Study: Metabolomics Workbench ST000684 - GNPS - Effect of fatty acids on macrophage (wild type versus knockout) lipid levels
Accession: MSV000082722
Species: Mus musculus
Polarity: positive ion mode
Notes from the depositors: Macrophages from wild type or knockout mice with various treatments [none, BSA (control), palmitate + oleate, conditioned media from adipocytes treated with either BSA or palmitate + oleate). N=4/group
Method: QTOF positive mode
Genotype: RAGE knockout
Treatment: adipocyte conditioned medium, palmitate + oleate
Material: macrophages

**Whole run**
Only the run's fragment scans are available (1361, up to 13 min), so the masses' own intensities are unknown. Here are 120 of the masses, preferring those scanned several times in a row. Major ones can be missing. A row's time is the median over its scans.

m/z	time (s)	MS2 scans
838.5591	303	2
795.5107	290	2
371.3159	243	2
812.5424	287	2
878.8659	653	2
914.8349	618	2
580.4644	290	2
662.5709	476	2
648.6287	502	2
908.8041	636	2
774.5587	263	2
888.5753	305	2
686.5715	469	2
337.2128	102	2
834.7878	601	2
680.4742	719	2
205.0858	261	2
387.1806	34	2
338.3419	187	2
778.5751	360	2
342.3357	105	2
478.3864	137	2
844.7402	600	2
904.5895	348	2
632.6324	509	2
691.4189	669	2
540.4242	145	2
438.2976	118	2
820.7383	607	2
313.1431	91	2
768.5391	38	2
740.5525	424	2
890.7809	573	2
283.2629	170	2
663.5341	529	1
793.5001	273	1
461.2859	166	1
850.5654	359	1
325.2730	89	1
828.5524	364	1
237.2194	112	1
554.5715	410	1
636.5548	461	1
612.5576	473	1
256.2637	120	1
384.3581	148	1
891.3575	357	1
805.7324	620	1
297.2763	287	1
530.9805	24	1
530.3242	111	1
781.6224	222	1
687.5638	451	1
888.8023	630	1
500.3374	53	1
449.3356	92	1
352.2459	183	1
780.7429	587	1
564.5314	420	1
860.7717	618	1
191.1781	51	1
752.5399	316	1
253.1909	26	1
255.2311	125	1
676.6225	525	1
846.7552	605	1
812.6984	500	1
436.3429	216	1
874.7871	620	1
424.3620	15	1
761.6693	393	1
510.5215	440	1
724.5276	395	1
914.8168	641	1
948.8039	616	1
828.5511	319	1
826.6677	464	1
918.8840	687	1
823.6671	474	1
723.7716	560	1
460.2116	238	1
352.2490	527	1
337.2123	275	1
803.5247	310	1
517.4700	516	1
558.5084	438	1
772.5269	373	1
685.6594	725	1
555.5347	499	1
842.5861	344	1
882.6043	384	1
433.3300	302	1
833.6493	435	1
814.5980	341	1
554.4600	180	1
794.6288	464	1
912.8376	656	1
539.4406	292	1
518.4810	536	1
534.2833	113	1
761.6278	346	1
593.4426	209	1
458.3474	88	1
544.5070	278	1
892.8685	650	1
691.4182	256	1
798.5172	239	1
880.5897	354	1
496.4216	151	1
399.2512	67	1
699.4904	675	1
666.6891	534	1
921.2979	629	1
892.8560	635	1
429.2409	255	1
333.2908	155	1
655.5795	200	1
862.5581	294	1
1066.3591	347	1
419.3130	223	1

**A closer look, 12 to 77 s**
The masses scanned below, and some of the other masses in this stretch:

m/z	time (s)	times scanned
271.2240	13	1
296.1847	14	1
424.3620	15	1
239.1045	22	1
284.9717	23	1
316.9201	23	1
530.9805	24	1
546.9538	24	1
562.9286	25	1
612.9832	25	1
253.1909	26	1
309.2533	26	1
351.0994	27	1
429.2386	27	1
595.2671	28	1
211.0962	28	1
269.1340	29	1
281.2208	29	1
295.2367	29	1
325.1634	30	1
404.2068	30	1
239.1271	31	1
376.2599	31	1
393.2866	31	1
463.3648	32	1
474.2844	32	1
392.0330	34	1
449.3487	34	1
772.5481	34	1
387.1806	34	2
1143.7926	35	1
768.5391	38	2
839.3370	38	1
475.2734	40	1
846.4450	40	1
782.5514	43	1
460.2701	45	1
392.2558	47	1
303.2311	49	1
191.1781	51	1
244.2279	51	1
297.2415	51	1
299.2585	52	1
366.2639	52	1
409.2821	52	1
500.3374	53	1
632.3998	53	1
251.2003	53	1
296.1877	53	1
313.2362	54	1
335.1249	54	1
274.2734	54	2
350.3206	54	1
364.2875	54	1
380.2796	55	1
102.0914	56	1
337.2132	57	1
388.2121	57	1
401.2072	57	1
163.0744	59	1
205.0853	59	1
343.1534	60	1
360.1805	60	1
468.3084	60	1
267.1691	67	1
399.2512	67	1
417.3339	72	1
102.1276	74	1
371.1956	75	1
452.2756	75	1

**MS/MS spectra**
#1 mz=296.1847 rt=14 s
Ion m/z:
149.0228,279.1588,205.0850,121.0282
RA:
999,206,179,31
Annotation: Likely Dibutyl phthalate, CCCCOC(=O)c1ccccc1C(=O)OCCCC or a close isomer (C16H22O4, [M+NH4]+). Estimated probability 0.90. Likely class: Benzene and substituted derivatives.
Structure candidates for C16H22O4 [M+NH4]+, most likely first:
- Dibutyl phthalate, CCCCOC(=O)c1ccccc1C(=O)OCCCC, p=0.45
- Diisobutyl phthalate, CC(C)COC(=O)c1ccccc1C(=O)OCC(C)C, p=0.03
- not listed, p=0.52

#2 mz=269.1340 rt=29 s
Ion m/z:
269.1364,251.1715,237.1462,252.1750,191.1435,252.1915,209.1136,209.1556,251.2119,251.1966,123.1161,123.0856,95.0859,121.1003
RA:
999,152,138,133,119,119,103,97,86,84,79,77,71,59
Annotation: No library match. No confident formula. Neutral losses: C2H4O2 to 209.1136. Low-mass fragments fit 123.1161 C9H15+, 95.0859 C7H11+.

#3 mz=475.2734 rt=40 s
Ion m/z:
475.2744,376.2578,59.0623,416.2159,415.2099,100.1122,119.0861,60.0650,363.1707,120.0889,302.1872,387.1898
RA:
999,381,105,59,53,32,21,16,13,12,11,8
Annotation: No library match. No confident formula. Low-mass fragments fit 119.0861 C9H11+, 100.1122 C6H14N+.

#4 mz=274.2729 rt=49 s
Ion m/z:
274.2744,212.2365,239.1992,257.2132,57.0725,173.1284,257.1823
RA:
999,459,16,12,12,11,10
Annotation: Ion formula C16H36NO2+; adduct and structure open. This scan alone may not settle the call. Estimated probability 0.96.

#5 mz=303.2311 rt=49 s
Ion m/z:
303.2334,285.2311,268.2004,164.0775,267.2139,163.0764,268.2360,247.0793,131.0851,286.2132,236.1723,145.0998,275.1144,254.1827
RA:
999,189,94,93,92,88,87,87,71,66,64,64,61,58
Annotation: Tentative composition C20H31O2+.

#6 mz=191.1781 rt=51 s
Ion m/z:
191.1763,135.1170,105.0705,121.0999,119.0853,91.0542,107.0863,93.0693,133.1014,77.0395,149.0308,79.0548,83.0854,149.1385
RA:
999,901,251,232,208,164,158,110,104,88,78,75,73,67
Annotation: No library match. No confident formula. Low-mass fragments fit 135.1170 C10H15+, 133.1014 C10H13+, 119.0853 C9H11+, 93.0693 C7H9+, 91.0542 C7H7+. Possible markers: 91.0542 (benzyl or tropylium).

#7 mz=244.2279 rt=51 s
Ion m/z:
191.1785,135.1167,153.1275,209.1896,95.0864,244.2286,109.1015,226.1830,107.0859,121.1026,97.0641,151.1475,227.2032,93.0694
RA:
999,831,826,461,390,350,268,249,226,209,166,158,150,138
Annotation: Assigned product ions: 209.1896 C14H25O+, 191.1785 C14H23+, 109.1015 C8H13+, 107.0859 C8H11+, 97.0641 C6H9O+, 95.0864 C7H11+. C14H30NO2+; most likely C14H26O2 as [M+NH4]+. No structure assigned. Estimated probability 0.78.

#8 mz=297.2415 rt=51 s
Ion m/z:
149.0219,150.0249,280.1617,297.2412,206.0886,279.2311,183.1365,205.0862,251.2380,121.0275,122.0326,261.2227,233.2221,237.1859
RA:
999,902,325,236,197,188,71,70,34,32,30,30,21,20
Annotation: Tentative composition C18H33O3+. Another ion of the same compound would help confirm this. Some main peaks are unassigned, so the spectrum may be mixed.

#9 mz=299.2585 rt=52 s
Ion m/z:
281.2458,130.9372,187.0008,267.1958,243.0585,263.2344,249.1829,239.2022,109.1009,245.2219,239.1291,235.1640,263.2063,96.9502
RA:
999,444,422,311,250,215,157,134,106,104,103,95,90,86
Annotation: Ion formula C18H35O3+; adduct and structure open. This scan alone may not settle the call.

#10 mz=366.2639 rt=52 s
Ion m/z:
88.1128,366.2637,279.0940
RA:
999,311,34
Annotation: Tentative composition C21H36NO4+. Estimated probability 0.85.
Structure candidates for C21H35NO4 [M+H]+, most likely first:
- CCCCCCCCCCCCNC(Cc1ccc(O)c(O)c1)C(=O)O, p=0.05
- not listed, p=0.95

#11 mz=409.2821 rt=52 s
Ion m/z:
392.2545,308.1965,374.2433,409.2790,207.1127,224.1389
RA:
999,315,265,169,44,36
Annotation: Fragments: 392.2545 C21H34N3O4+, 308.1965 C16H26N3O3+. Tentative composition C21H37N4O4+. Estimated probability 0.89.
Structure candidates for C21H33N3O4 [M+NH4]+, most likely first:
- CC(C)(C)C(=O)Nc1cc(NC(=O)C(C)(C)C)c(O)c(NC(=O)C(C)(C)C)c1 (in silico), p=0.17
- not listed, p=0.83

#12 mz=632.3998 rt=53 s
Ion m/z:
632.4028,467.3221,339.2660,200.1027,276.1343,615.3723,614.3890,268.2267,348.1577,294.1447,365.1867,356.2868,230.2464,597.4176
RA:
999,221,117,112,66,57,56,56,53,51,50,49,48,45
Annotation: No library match. No confident formula. Neutral losses: NH3 to 615.3723, H2O to 614.3890.

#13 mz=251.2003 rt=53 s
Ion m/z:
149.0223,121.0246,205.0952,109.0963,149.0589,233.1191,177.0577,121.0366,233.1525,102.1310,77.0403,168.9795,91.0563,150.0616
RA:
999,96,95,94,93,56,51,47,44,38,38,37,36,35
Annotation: Tentative composition C16H27O2+. Another ion of the same compound would help confirm this.

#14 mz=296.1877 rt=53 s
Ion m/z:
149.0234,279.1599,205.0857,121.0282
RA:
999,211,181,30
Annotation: [M+NH4]+ of C16H22O4; a weak lead is Dibutyl phthalate, CCCCOC(=O)c1ccccc1C(=O)OCCCC or something close to it. This scan alone may not settle the call. Estimated probability 0.57.

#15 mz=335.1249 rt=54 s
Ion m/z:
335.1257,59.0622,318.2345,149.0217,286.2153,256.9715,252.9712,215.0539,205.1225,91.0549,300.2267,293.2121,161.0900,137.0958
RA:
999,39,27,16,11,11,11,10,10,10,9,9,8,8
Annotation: Ion formula C19H20NaO4+; adduct and structure open. Another ion of the same compound would help confirm this.

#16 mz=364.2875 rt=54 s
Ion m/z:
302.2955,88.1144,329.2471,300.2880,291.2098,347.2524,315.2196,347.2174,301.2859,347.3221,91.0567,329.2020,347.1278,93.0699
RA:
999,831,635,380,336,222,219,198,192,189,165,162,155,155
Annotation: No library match. No confident formula. Low-mass fragments fit 93.0699 C7H9+.

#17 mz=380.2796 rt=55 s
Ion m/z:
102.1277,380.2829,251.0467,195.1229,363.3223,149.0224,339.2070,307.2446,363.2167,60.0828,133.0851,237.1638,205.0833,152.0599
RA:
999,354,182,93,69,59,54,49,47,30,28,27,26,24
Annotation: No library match. Candidate ion formulas, none certain: C22H38NO4+, score 0.46. Low-mass fragments fit 102.1277 C6H16N+.

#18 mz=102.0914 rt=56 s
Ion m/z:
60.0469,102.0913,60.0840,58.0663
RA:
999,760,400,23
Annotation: Tentative composition C5H12NO+.

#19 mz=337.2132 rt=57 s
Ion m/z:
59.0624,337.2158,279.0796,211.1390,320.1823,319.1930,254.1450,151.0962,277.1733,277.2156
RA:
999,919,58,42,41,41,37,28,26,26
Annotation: Tentative composition C18H34KO3+. Another ion of the same compound would help confirm this.

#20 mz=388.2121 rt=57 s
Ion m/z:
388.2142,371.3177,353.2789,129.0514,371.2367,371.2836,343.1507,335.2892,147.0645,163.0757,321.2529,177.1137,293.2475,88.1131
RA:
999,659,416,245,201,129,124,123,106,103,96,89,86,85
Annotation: Tentative composition C22H30NO5+. The call may need more than this one scan.

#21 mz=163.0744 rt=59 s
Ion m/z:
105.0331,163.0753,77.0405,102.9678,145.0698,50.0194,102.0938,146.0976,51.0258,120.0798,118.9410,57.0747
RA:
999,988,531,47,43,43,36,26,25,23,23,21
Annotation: Tentative composition C10H11O2+. This scan alone may not settle the call. Estimated probability 0.53.
Structure candidates for C10H10O2 [M+H]+, most likely first:
- Benzoylacetone, CC(=O)CC(=O)c1ccccc1, p=0.18
- not listed, p=0.82

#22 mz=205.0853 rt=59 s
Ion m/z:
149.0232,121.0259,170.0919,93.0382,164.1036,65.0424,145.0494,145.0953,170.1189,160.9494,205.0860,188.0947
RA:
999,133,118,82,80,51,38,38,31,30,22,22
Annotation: [M+H-H2O]+ of C12H14O4; best candidate, uncertain: Monobutyl phthalate, CCCCOC(=O)c1ccccc1C(=O)O. Estimated probability 0.53. Likely class: Benzene and substituted derivatives. This scan alone may not settle the call.
Structure candidates for C12H14O4 [M+H-H2O]+, most likely first:
- Monobutyl phthalate, CCCCOC(=O)c1ccccc1C(=O)O, p=0.53
- not listed, p=0.47

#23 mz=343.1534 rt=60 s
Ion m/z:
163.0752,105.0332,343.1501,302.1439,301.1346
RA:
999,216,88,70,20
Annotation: [M+H]+ of C20H22O5; best candidate, uncertain: Di(propylene glycol) dibenzoate, CC(COCC(C)OC(=O)c1ccccc1)OC(=O)c1ccccc1. Estimated probability 0.69. Likely class: Benzene and substituted derivatives.
Structure candidates for C20H22O5 [M+H]+, most likely first:
- Di(propylene glycol) dibenzoate, CC(COCC(C)OC(=O)c1ccccc1)OC(=O)c1ccccc1, p=0.69
- 2-(2-benzoyloxypropoxy)propyl benzoate, CC(COC(=O)c1ccccc1)OCC(C)OC(=O)c1ccccc1, p=0.09
- 3-(3-benzoyloxypropoxy)propyl benzoate, O=C(OCCCOCCCOC(=O)c1ccccc1)c1ccccc1, p=0.08
- 2-(1-benzoyloxypropan-2-yloxy)propyl benzoate, CC(COC(=O)c1ccccc1)OC(C)COC(=O)c1ccccc1, p=0.08
- not listed, p=0.06

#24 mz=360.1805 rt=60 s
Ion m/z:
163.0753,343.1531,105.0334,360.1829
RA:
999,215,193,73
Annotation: Appears at about the same time as scan 23, and together they fit one molecule, C20H22O5, as [M+H]+ there and [M+NH4]+ here. [M+NH4]+ of C20H22O5; a weak lead is Di(propylene glycol) dibenzoate, CC(COCC(C)OC(=O)c1ccccc1)OC(=O)c1ccccc1 or something close to it. Estimated probability 0.58.
Structure candidates for C20H22O5 [M+NH4]+, most likely first:
- Di(propylene glycol) dibenzoate, CC(COCC(C)OC(=O)c1ccccc1)OC(=O)c1ccccc1, p=0.40
- 3-(3-benzoyloxypropoxy)propyl benzoate, O=C(OCCCOCCCOC(=O)c1ccccc1)c1ccccc1, p=0.08
- 2-(2-benzoyloxypropoxy)propyl benzoate, CC(COC(=O)c1ccccc1)OCC(C)OC(=O)c1ccccc1, p=0.04
- 2-(1-benzoyloxypropan-2-yloxy)propyl benzoate, CC(COC(=O)c1ccccc1)OC(C)COC(=O)c1ccccc1, p=0.03
- not listed, p=0.45

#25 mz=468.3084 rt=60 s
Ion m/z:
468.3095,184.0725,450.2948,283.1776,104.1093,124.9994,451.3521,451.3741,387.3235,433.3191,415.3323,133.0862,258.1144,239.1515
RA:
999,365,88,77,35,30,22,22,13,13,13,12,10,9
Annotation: Ion formula C22H47NO7P+; adduct and structure open. Estimated probability 0.98. Likely class: Glycerophospholipids. This scan alone may not settle the call.

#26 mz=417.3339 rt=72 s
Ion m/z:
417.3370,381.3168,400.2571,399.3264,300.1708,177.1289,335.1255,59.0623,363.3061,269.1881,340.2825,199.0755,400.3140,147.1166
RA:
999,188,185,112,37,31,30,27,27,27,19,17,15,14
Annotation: Ion formula C27H45O3+; adduct and structure open.

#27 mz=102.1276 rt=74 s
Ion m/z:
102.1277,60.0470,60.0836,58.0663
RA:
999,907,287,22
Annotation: Tentative composition C6H16N+.

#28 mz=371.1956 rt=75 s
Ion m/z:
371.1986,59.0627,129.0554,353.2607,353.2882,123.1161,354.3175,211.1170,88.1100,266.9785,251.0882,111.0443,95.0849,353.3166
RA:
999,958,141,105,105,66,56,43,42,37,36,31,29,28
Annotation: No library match. No confident formula. Low-mass fragments fit 129.0554 C6H9O3+, 123.1161 C9H15+.

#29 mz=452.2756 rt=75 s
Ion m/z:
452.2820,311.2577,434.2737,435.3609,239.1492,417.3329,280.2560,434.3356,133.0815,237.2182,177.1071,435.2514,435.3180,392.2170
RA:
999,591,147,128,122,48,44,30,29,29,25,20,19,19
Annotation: lysophosphatidylethanolamine; LPE 16:1; C21H42NO7P; [M+H]+. The chain is known only by its carbons and double bonds.

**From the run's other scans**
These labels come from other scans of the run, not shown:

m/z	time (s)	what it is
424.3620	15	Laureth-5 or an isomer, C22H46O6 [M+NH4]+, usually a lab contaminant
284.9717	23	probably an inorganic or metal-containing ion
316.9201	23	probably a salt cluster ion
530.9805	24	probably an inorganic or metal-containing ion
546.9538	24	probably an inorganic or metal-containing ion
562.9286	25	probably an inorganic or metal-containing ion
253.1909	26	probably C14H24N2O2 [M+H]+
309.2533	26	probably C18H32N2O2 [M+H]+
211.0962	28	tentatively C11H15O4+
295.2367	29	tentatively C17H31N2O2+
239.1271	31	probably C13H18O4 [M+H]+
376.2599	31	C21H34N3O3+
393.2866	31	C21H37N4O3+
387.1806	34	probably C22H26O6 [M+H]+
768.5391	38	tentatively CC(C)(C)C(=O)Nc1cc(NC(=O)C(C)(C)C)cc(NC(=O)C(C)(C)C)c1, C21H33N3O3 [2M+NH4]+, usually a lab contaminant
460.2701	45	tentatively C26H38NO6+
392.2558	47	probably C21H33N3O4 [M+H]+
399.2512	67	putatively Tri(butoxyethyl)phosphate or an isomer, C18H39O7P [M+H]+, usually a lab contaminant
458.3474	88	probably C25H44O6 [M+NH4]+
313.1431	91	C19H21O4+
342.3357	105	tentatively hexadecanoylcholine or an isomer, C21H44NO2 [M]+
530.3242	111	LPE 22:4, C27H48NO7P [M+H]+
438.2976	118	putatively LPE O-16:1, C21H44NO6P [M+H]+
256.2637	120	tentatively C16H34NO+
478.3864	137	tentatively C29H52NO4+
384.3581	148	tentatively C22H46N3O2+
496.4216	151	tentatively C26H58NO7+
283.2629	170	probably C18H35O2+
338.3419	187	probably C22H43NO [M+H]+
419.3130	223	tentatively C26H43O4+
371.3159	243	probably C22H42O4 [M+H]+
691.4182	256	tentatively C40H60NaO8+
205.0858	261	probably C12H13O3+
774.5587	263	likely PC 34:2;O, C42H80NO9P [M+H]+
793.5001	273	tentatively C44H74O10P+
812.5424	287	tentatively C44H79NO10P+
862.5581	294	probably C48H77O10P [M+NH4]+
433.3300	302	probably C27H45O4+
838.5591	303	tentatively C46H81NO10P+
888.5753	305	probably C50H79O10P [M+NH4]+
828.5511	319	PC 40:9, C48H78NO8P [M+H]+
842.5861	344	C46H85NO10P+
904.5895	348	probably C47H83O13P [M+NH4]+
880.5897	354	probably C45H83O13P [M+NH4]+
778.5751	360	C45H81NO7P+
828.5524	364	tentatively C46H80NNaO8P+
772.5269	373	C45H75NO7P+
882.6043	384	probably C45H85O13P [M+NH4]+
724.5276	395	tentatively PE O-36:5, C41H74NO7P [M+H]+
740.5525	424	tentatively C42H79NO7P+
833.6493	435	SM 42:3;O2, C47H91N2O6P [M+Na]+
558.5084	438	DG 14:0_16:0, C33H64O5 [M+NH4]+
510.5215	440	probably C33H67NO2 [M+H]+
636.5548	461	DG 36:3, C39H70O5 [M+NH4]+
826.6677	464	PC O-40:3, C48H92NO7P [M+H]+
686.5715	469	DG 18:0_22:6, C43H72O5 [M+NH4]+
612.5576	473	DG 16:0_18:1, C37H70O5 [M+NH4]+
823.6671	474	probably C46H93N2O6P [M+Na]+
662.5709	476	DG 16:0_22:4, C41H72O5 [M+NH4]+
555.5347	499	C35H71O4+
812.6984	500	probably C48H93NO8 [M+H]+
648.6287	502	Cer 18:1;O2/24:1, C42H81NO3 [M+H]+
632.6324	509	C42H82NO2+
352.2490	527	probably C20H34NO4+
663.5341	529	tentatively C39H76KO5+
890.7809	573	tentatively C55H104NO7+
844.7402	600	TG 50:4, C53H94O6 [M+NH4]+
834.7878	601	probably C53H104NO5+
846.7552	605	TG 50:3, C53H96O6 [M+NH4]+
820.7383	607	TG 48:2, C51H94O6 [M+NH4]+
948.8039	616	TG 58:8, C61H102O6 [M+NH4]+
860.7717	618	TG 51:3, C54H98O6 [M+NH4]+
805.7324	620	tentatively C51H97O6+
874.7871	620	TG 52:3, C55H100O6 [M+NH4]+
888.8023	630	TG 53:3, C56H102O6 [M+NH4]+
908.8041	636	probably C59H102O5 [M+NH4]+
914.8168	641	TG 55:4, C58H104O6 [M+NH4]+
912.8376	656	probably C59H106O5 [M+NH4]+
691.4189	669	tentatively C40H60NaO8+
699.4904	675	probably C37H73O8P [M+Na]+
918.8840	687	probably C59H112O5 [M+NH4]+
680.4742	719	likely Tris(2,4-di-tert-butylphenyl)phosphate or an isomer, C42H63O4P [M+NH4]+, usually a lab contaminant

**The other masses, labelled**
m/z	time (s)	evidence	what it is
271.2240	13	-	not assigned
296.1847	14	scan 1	likely Dibutyl phthalate or an isomer, C16H22O4 [M+NH4]+, usually a lab contaminant
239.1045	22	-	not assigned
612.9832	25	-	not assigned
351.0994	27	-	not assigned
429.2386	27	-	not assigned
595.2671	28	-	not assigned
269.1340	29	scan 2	not assigned
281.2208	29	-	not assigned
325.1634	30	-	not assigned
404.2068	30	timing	probably [M+NH4]+ of the molecule that gives 387.1806 (C22H26O6)
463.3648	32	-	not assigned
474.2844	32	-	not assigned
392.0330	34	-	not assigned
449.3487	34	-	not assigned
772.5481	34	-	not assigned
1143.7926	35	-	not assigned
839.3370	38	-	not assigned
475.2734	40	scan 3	not assigned
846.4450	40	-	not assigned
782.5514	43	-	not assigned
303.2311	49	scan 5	tentatively C20H31O2+
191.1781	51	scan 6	not assigned
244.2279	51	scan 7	probably C14H26O2 [M+NH4]+
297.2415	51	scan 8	tentatively C18H33O3+ (the spectrum may be mixed)
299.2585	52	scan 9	probably C18H35O3+
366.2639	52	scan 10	tentatively C21H36NO4+
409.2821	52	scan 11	tentatively C21H37N4O4+
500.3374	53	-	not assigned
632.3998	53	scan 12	not assigned
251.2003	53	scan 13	tentatively C16H27O2+
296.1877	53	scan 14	tentatively Dibutyl phthalate or an isomer, C16H22O4 [M+NH4]+, usually a lab contaminant
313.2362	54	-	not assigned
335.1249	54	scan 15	probably C19H20NaO4+
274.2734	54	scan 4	probably C16H36NO2+
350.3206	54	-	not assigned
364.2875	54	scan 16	not assigned
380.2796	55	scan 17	not assigned
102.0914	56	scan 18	tentatively C5H12NO+
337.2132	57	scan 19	tentatively C18H34KO3+
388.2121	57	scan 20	tentatively C22H30NO5+
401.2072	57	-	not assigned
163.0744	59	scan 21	tentatively C10H11O2+
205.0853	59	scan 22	tentatively Monobutyl phthalate, C12H14O4 [M+H-H2O]+, usually a lab contaminant
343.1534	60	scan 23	tentatively Di(propylene glycol) dibenzoate, C20H22O5 [M+H]+, usually a lab contaminant
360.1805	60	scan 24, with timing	probably [M+NH4]+ of the molecule that gives 343.1534 (tentatively Di(propylene glycol) dibenzoate), usually a lab contaminant
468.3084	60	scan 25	probably C22H47NO7P+
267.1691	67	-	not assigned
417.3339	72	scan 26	probably C27H45O3+
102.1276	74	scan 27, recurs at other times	tentatively C6H16N+ (perhaps background, or a peak's tail)
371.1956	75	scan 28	not assigned
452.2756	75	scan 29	LPE 16:1, C21H42NO7P [M+H]+
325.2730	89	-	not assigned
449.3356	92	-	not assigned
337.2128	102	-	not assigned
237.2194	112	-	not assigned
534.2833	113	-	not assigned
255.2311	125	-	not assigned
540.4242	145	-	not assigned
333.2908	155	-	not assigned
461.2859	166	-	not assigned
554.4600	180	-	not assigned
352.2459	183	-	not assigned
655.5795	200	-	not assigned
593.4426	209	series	probably an ethoxylated polymer, in a series 44.026 Da apart in neutral mass
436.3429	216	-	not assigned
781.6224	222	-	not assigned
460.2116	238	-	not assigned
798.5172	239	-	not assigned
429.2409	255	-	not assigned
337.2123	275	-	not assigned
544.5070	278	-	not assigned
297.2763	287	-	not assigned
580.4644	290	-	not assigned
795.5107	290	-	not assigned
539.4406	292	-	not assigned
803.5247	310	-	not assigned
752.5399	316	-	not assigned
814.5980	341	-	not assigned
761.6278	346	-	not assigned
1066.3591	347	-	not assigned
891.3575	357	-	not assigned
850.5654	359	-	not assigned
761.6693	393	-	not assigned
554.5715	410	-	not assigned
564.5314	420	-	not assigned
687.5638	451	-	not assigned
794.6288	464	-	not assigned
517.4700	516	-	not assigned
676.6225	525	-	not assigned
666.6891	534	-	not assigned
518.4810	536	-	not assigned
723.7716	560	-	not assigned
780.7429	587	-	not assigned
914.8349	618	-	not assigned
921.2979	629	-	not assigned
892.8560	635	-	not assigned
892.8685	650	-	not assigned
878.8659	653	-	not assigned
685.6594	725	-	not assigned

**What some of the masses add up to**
- At 34 s, 2 masses probably come from one molecule, C22H26O6: 387.1806 [M+H]+ and 404.2068 [M+NH4]+.
- At 60 s, 2 masses probably come from one molecule, tentatively Di(propylene glycol) dibenzoate (C20H22O5), usually a lab contaminant: 343.1534 [M+H]+ and 360.1805 [M+NH4]+.